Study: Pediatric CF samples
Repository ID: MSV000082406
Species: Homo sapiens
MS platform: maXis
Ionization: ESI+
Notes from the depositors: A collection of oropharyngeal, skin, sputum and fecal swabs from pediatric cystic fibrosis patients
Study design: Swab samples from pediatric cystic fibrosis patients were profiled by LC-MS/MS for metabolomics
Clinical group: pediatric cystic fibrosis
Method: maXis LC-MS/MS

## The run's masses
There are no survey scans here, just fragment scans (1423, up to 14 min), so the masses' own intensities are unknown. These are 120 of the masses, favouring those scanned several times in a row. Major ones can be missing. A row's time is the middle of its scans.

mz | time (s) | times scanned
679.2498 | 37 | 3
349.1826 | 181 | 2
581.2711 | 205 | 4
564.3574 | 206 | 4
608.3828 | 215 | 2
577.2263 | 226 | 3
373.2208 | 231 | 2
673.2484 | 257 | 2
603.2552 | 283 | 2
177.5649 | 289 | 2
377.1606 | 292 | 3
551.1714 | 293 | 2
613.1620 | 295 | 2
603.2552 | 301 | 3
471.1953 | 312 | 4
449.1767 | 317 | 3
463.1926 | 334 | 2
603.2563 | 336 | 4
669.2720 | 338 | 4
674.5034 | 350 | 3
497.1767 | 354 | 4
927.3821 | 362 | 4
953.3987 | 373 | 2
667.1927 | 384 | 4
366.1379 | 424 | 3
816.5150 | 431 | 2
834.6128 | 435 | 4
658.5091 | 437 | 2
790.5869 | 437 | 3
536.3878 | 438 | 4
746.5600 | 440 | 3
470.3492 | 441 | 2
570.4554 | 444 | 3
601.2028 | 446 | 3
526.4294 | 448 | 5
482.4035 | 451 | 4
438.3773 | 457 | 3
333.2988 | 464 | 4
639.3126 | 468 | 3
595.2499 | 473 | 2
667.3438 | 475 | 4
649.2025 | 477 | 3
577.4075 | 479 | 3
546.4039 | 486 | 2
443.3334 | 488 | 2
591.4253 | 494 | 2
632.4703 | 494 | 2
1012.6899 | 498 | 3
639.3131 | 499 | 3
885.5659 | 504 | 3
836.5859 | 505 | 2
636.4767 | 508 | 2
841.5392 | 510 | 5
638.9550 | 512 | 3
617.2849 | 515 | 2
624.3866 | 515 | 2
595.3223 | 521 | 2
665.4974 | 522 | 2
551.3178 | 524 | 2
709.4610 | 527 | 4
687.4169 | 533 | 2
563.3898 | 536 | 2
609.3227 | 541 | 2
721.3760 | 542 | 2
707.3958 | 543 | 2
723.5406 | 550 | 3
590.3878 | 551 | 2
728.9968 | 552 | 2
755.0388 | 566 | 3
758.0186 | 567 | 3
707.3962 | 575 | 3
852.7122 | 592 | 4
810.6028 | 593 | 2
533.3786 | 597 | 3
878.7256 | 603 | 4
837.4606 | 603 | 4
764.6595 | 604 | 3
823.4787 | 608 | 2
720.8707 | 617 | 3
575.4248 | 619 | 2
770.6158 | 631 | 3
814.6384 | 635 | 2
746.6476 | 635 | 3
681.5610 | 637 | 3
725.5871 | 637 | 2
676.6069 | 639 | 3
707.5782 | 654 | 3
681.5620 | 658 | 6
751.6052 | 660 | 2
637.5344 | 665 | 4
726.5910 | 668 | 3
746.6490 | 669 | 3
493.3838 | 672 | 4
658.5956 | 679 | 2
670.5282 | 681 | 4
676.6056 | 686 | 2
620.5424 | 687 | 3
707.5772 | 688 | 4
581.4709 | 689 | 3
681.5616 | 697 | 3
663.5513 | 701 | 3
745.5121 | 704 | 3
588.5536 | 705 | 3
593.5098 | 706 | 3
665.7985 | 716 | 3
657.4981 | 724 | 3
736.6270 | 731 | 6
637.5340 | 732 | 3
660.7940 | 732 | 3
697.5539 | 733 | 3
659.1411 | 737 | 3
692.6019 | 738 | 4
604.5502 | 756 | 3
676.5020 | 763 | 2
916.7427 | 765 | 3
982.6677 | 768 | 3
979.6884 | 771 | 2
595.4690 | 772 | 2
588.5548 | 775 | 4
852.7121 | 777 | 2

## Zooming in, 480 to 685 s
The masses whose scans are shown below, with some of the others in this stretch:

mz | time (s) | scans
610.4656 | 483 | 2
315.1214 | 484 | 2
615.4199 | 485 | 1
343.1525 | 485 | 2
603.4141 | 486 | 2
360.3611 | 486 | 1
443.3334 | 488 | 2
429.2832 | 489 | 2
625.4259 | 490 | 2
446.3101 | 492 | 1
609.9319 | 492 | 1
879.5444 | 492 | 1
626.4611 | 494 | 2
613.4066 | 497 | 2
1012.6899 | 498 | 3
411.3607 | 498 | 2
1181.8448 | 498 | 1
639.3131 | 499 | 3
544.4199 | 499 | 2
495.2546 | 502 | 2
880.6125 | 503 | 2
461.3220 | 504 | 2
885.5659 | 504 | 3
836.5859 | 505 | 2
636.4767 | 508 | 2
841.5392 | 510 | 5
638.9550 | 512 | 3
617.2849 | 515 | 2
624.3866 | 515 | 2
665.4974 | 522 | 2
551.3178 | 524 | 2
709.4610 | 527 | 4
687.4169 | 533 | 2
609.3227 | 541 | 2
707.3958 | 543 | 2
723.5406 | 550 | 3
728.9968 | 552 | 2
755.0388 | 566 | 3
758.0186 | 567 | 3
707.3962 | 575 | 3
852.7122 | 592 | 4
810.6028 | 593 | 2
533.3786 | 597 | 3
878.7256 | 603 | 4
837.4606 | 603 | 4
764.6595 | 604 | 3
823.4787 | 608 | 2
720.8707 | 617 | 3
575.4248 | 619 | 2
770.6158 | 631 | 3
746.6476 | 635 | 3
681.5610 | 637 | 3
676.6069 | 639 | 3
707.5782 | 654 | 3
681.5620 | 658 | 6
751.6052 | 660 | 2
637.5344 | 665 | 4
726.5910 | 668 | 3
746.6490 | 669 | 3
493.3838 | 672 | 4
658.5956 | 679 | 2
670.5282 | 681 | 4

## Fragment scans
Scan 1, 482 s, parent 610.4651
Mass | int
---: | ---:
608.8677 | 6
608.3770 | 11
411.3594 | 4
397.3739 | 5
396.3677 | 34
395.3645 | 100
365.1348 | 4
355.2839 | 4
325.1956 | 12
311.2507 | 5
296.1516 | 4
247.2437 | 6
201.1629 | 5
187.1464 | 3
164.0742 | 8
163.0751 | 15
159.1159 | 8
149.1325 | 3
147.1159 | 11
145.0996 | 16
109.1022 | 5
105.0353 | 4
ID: C35H64NO7+; most likely C35H60O7 as [M+NH4]+. No structure assigned. Much of the strong signal is not assigned to this ion.

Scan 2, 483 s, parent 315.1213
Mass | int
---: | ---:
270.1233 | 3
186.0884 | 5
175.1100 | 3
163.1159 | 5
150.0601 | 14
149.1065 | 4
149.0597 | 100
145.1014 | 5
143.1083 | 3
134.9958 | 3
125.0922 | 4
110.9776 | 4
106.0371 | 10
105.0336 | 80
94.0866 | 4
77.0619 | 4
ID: Tentatively Diethylene glycol dibenzoate, O=C(OCCOCCOC(=O)c1ccccc1)c1ccccc1 (C18H18O5, [M+H]+). Likely class: Benzene and substituted derivatives. A better scan would help confirm this.
Fragment ions: 105.0336 C7H5O+ | 145.1014 C11H13+ | 149.0597 C9H9O2+
Structure candidates for C18H18O5 [M+H]+, most likely first: Diethylene glycol dibenzoate, O=C(OCCOCCOC(=O)c1ccccc1)c1ccccc1 (68%) | something else (32%)

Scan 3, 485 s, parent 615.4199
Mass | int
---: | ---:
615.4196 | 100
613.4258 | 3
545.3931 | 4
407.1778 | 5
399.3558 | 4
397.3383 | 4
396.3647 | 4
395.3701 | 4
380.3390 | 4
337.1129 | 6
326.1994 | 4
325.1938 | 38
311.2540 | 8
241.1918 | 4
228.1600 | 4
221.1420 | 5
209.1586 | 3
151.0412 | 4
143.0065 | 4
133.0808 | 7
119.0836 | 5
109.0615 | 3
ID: Elutes with scan 1, and the two masses fit one molecule, C35H60O7, as [M+NH4]+ there and [M+Na]+ here. That would make the ion C35H60NaO7+.
Fragment ions: 109.0615 C5H10NaO+ | 311.2540 C17H36NaO3+ | 325.1938 C25H25+ | 615.4196 C35H60NaO7+ precursor

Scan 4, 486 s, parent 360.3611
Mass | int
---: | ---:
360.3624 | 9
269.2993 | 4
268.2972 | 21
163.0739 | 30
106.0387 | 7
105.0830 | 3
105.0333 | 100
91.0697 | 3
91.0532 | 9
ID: Composition C25H46N+; not identified further. A better scan would help confirm this. Much of the strong signal is not assigned to this ion.

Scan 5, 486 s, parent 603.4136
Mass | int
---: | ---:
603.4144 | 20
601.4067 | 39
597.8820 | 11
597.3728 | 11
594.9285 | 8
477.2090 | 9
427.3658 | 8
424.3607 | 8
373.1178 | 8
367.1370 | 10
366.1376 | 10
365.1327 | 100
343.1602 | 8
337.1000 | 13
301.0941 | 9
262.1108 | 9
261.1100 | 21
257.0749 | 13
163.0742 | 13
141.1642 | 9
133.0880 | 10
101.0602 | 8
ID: Small ions: 141.1642 C10H21+, 101.0602 C5H9O2+.

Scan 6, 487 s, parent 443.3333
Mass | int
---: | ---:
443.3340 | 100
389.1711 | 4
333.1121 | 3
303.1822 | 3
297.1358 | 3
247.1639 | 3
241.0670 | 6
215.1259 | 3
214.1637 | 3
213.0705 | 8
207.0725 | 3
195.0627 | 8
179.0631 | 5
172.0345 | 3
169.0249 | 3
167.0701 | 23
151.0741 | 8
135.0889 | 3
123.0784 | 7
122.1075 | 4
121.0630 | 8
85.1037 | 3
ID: Unassigned.

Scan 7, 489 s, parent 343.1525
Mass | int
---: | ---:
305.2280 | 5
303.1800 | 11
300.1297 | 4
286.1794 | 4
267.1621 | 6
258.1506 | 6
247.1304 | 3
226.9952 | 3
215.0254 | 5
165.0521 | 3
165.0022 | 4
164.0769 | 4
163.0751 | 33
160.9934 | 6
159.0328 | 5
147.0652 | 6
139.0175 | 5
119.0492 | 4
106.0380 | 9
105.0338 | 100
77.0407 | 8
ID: Likely Di(propylene glycol) dibenzoate, CC(COCC(C)OC(=O)c1ccccc1)OC(=O)c1ccccc1 or a close isomer (C20H22O5, [M+H]+). Likely class: Benzene and substituted derivatives.
Fragment ions: 105.0338 C7H5O+ | 147.0652 C6H11O4+ | 163.0751 C10H11O2+
Structure candidates for C20H22O5 [M+H]+, most likely first: Di(propylene glycol) dibenzoate, CC(COCC(C)OC(=O)c1ccccc1)OC(=O)c1ccccc1 (24%) | 2-(2-benzoyloxypropoxy)propyl benzoate, CC(COC(=O)c1ccccc1)OCC(C)OC(=O)c1ccccc1 (11%) | 3-(3-benzoyloxypropoxy)propyl benzoate, O=C(OCCCOCCCOC(=O)c1ccccc1)c1ccccc1 (7%) | 2-(1-benzoyloxypropan-2-yloxy)propyl benzoate, CC(COC(=O)c1ccccc1)OC(C)COC(=O)c1ccccc1 (6%) | something else (52%)

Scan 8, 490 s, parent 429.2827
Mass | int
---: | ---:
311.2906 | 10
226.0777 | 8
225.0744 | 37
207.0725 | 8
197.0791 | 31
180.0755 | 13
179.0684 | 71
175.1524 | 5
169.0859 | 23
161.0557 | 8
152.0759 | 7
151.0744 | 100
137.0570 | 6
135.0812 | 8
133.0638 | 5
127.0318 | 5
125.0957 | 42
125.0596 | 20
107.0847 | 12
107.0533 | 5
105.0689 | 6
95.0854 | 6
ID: C23H41O7+; most likely C23H40O7 as [M+H]+. No structure assigned.
Fragment ions: 95.0854 C7H11+ | 105.0689 C8H9+ | 107.0847 C8H11+ | 125.0596 C7H9O2+ | 125.0957 C8H13O+ | 133.0638 C9H9O+ | 151.0744 C9H11O2+ | 169.0859 C9H13O3+ | 225.0744 C11H13O5+

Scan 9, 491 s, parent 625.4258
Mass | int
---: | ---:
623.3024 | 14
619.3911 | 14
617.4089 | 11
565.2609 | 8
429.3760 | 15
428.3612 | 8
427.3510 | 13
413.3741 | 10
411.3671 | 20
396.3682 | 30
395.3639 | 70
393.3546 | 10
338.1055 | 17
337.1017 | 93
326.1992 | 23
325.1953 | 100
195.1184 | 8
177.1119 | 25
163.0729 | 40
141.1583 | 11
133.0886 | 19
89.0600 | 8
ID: Tentative composition C35H61O9+. A better scan would help confirm this.

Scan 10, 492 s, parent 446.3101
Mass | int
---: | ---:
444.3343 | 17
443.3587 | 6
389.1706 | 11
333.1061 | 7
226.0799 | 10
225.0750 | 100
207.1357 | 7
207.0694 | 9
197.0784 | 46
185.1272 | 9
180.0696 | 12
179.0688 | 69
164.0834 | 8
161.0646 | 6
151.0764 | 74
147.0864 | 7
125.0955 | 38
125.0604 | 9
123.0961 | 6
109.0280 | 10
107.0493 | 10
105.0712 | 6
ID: Elutes with scan 8, and the two masses fit one molecule, C23H40O7, as [M+H]+ there and [M+NH4]+ here. So this ion is probably C23H44NO7+.
Fragment ions: 107.0493 C7H7O+ | 109.0280 C6H5O2+ | 125.0955 C8H13O+ | 179.0688 C10H11O3+ | 225.0750 C11H13O5+

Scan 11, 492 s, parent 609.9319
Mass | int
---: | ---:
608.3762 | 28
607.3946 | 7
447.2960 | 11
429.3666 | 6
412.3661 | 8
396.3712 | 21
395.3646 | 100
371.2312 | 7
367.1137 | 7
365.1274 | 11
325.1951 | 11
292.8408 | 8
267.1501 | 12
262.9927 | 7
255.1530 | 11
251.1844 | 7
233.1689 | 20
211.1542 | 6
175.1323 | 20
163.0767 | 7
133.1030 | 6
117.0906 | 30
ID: Small ions: 117.0906 C6H13O2+.

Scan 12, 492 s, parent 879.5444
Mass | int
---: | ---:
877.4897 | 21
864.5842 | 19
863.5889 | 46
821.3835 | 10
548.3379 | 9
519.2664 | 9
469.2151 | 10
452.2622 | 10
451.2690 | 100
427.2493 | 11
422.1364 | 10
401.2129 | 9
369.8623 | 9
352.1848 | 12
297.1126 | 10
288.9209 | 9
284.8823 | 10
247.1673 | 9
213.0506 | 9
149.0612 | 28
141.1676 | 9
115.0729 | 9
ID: Elutes with scan 8, and the two masses fit one molecule, C23H40O7, as [M+H]+ there and [2M+Na]+ here. Going by this scan only: No confident match or formula.

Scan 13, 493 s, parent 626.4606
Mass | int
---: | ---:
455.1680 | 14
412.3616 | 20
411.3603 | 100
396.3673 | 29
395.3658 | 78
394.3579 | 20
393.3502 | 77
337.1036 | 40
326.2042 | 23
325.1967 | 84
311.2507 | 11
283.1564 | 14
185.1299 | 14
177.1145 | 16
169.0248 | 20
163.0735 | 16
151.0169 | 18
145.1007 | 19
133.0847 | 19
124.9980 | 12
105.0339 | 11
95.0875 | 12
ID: Tentative composition C35H64NO8+. A better scan would help confirm this. Much of the strong signal is not assigned to this ion.

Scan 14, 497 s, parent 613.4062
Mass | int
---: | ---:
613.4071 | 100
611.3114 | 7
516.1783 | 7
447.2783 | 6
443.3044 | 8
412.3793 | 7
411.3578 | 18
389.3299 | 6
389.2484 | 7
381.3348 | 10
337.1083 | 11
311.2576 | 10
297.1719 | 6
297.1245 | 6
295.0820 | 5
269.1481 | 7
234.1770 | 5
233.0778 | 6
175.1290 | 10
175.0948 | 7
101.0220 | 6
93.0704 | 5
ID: Tentative composition C35H58NaO7+. A better scan would help confirm this.

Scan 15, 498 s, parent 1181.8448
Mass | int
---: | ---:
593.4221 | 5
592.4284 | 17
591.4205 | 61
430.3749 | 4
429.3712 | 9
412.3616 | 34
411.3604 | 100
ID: Composition C70H117O14+; not identified further. Much of the strong signal is not assigned to this ion.

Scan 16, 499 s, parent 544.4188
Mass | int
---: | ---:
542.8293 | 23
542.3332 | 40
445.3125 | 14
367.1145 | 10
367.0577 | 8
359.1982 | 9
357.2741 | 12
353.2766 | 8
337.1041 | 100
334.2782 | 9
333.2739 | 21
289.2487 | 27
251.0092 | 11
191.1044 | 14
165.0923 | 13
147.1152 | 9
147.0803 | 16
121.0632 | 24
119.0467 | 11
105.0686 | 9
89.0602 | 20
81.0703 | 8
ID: Tentative composition C30H58NO7+. A better scan would help confirm this. Much of the strong signal is not assigned to this ion.

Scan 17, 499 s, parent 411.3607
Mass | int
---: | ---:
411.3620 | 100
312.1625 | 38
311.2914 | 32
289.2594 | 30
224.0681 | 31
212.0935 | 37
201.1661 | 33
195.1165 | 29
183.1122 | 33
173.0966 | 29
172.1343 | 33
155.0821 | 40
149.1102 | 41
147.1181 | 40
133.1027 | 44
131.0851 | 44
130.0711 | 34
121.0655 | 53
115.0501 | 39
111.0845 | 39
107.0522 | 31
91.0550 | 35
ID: Tentative composition C29H47O+. A better scan would help confirm this. Much of the strong signal is not assigned to this ion.

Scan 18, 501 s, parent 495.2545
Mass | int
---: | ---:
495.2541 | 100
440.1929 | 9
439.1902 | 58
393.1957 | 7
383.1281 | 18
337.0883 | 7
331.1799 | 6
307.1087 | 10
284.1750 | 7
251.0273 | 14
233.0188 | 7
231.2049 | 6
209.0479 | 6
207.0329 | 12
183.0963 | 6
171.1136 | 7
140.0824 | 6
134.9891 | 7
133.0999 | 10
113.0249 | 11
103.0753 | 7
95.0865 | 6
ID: Composition C24H40NaO9+; not identified further. This ion alone may not settle the call.

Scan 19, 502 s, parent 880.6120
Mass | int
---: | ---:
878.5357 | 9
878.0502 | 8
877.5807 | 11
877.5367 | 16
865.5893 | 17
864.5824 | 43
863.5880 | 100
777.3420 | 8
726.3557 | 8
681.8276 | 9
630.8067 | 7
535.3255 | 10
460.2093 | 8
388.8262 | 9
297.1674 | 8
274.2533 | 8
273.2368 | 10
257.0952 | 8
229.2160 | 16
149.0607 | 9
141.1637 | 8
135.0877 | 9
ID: Neutral losses: NH3 to 863.5880. Small ions: 141.1637 C10H21+.

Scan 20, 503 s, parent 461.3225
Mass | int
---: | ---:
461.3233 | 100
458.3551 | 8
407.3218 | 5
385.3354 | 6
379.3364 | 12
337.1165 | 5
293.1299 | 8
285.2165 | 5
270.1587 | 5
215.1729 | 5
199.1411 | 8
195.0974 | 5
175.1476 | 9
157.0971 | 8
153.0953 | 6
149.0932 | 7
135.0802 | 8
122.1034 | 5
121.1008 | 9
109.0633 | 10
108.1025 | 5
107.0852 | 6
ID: Tentative composition C28H45O5+. A better scan would help confirm this.

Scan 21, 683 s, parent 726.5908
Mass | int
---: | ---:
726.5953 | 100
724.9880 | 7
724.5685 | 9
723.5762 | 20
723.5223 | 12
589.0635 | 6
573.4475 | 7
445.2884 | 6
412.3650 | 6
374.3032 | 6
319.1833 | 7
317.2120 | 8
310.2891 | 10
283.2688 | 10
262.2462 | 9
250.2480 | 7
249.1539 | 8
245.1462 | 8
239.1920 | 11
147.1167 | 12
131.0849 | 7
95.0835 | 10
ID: Small ions: 147.1167 C11H15+, 131.0849 C10H11+.

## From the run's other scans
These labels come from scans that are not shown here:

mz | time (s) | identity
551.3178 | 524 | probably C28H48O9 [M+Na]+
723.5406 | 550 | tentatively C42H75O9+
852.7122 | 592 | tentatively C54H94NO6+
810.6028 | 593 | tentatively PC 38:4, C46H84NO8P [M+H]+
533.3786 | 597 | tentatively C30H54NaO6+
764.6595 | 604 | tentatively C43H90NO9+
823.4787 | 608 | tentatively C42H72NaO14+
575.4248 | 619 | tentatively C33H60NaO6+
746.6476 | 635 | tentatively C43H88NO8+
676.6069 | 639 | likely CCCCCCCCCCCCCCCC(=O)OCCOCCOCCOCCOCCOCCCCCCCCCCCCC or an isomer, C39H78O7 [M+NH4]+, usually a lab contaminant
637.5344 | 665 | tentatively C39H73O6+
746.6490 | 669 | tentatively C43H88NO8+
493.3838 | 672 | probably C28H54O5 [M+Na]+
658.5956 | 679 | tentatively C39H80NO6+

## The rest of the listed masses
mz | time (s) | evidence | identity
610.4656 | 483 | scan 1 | probably C35H60O7 [M+NH4]+ (the spectrum may be mixed)
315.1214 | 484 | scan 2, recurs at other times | tentatively Diethylene glycol dibenzoate, C18H18O5 [M+H]+, usually a lab contaminant (perhaps background, or a peak's tail)
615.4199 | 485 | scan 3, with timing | probably [M+Na]+ of the molecule that gives 610.4656 (C35H60O7)
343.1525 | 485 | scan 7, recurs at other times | likely Di(propylene glycol) dibenzoate or an isomer, C20H22O5 [M+H]+, usually a lab contaminant (perhaps background, or a peak's tail)
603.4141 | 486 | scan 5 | unlabelled
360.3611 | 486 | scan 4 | probably C25H46N+ (the spectrum may be mixed)
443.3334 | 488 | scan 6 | unlabelled
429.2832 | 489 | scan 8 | probably C23H40O7 [M+H]+
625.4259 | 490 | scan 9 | tentatively C35H61O9+
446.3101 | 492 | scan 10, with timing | probably [M+NH4]+ of the molecule that gives 429.2832 (C23H40O7)
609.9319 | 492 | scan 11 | unlabelled
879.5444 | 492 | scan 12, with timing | probably [2M+Na]+ of the molecule that gives 429.2832 (C23H40O7)
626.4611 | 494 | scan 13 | tentatively C35H64NO8+ (the spectrum may be mixed)
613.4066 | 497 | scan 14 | tentatively C35H58NaO7+
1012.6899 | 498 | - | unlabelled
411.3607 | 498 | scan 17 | tentatively C29H47O+ (the spectrum may be mixed)
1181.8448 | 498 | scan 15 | probably C70H117O14+ (the spectrum may be mixed)
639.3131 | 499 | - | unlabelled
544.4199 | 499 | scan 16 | tentatively C30H58NO7+ (the spectrum may be mixed)
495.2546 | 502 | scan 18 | probably C24H40NaO9+
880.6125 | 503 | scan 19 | unlabelled
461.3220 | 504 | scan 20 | tentatively C28H45O5+
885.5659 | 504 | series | likely a PEG-type polymer or detergent, one of a series 44.026 Da apart in neutral mass
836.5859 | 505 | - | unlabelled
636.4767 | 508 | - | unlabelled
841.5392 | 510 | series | likely a PEG-type polymer or detergent, one of a series 44.026 Da apart in neutral mass
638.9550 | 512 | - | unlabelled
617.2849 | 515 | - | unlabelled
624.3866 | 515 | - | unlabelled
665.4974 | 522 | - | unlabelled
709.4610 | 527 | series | likely a PEG-type polymer or detergent, one of a series 44.026 Da apart in neutral mass
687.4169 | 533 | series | likely a PEG-type polymer or detergent, one of a series 44.026 Da apart in neutral mass
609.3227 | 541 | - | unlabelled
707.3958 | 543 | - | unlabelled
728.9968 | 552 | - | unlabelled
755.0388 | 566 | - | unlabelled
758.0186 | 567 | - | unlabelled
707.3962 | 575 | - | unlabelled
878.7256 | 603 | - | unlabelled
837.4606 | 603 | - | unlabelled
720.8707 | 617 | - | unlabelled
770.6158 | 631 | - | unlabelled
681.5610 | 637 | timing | probably [M+Na]+ of the molecule that gives 676.6069 (C39H78O7), usually a lab contaminant
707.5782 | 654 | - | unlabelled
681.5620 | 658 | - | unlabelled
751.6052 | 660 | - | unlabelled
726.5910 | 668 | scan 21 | unlabelled
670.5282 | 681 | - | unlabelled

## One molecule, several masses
- At 483 s, 2 masses probably come from one molecule, C35H60O7: 610.4656 [M+NH4]+ and 615.4199 [M+Na]+.
- At 489 s, 3 masses probably come from one molecule, C23H40O7: 429.2832 [M+H]+, 446.3101 [M+NH4]+ and 879.5444 [2M+Na]+.
- At 639 s, 2 masses probably come from one molecule, likely CCCCCCCCCCCCCCCC(=O)OCCOCCOCCOCCOCCOCCCCCCCCCCCCC or an isomer (C39H78O7), usually a lab contaminant: 676.6069 [M+NH4]+ and 681.5610 [M+Na]+.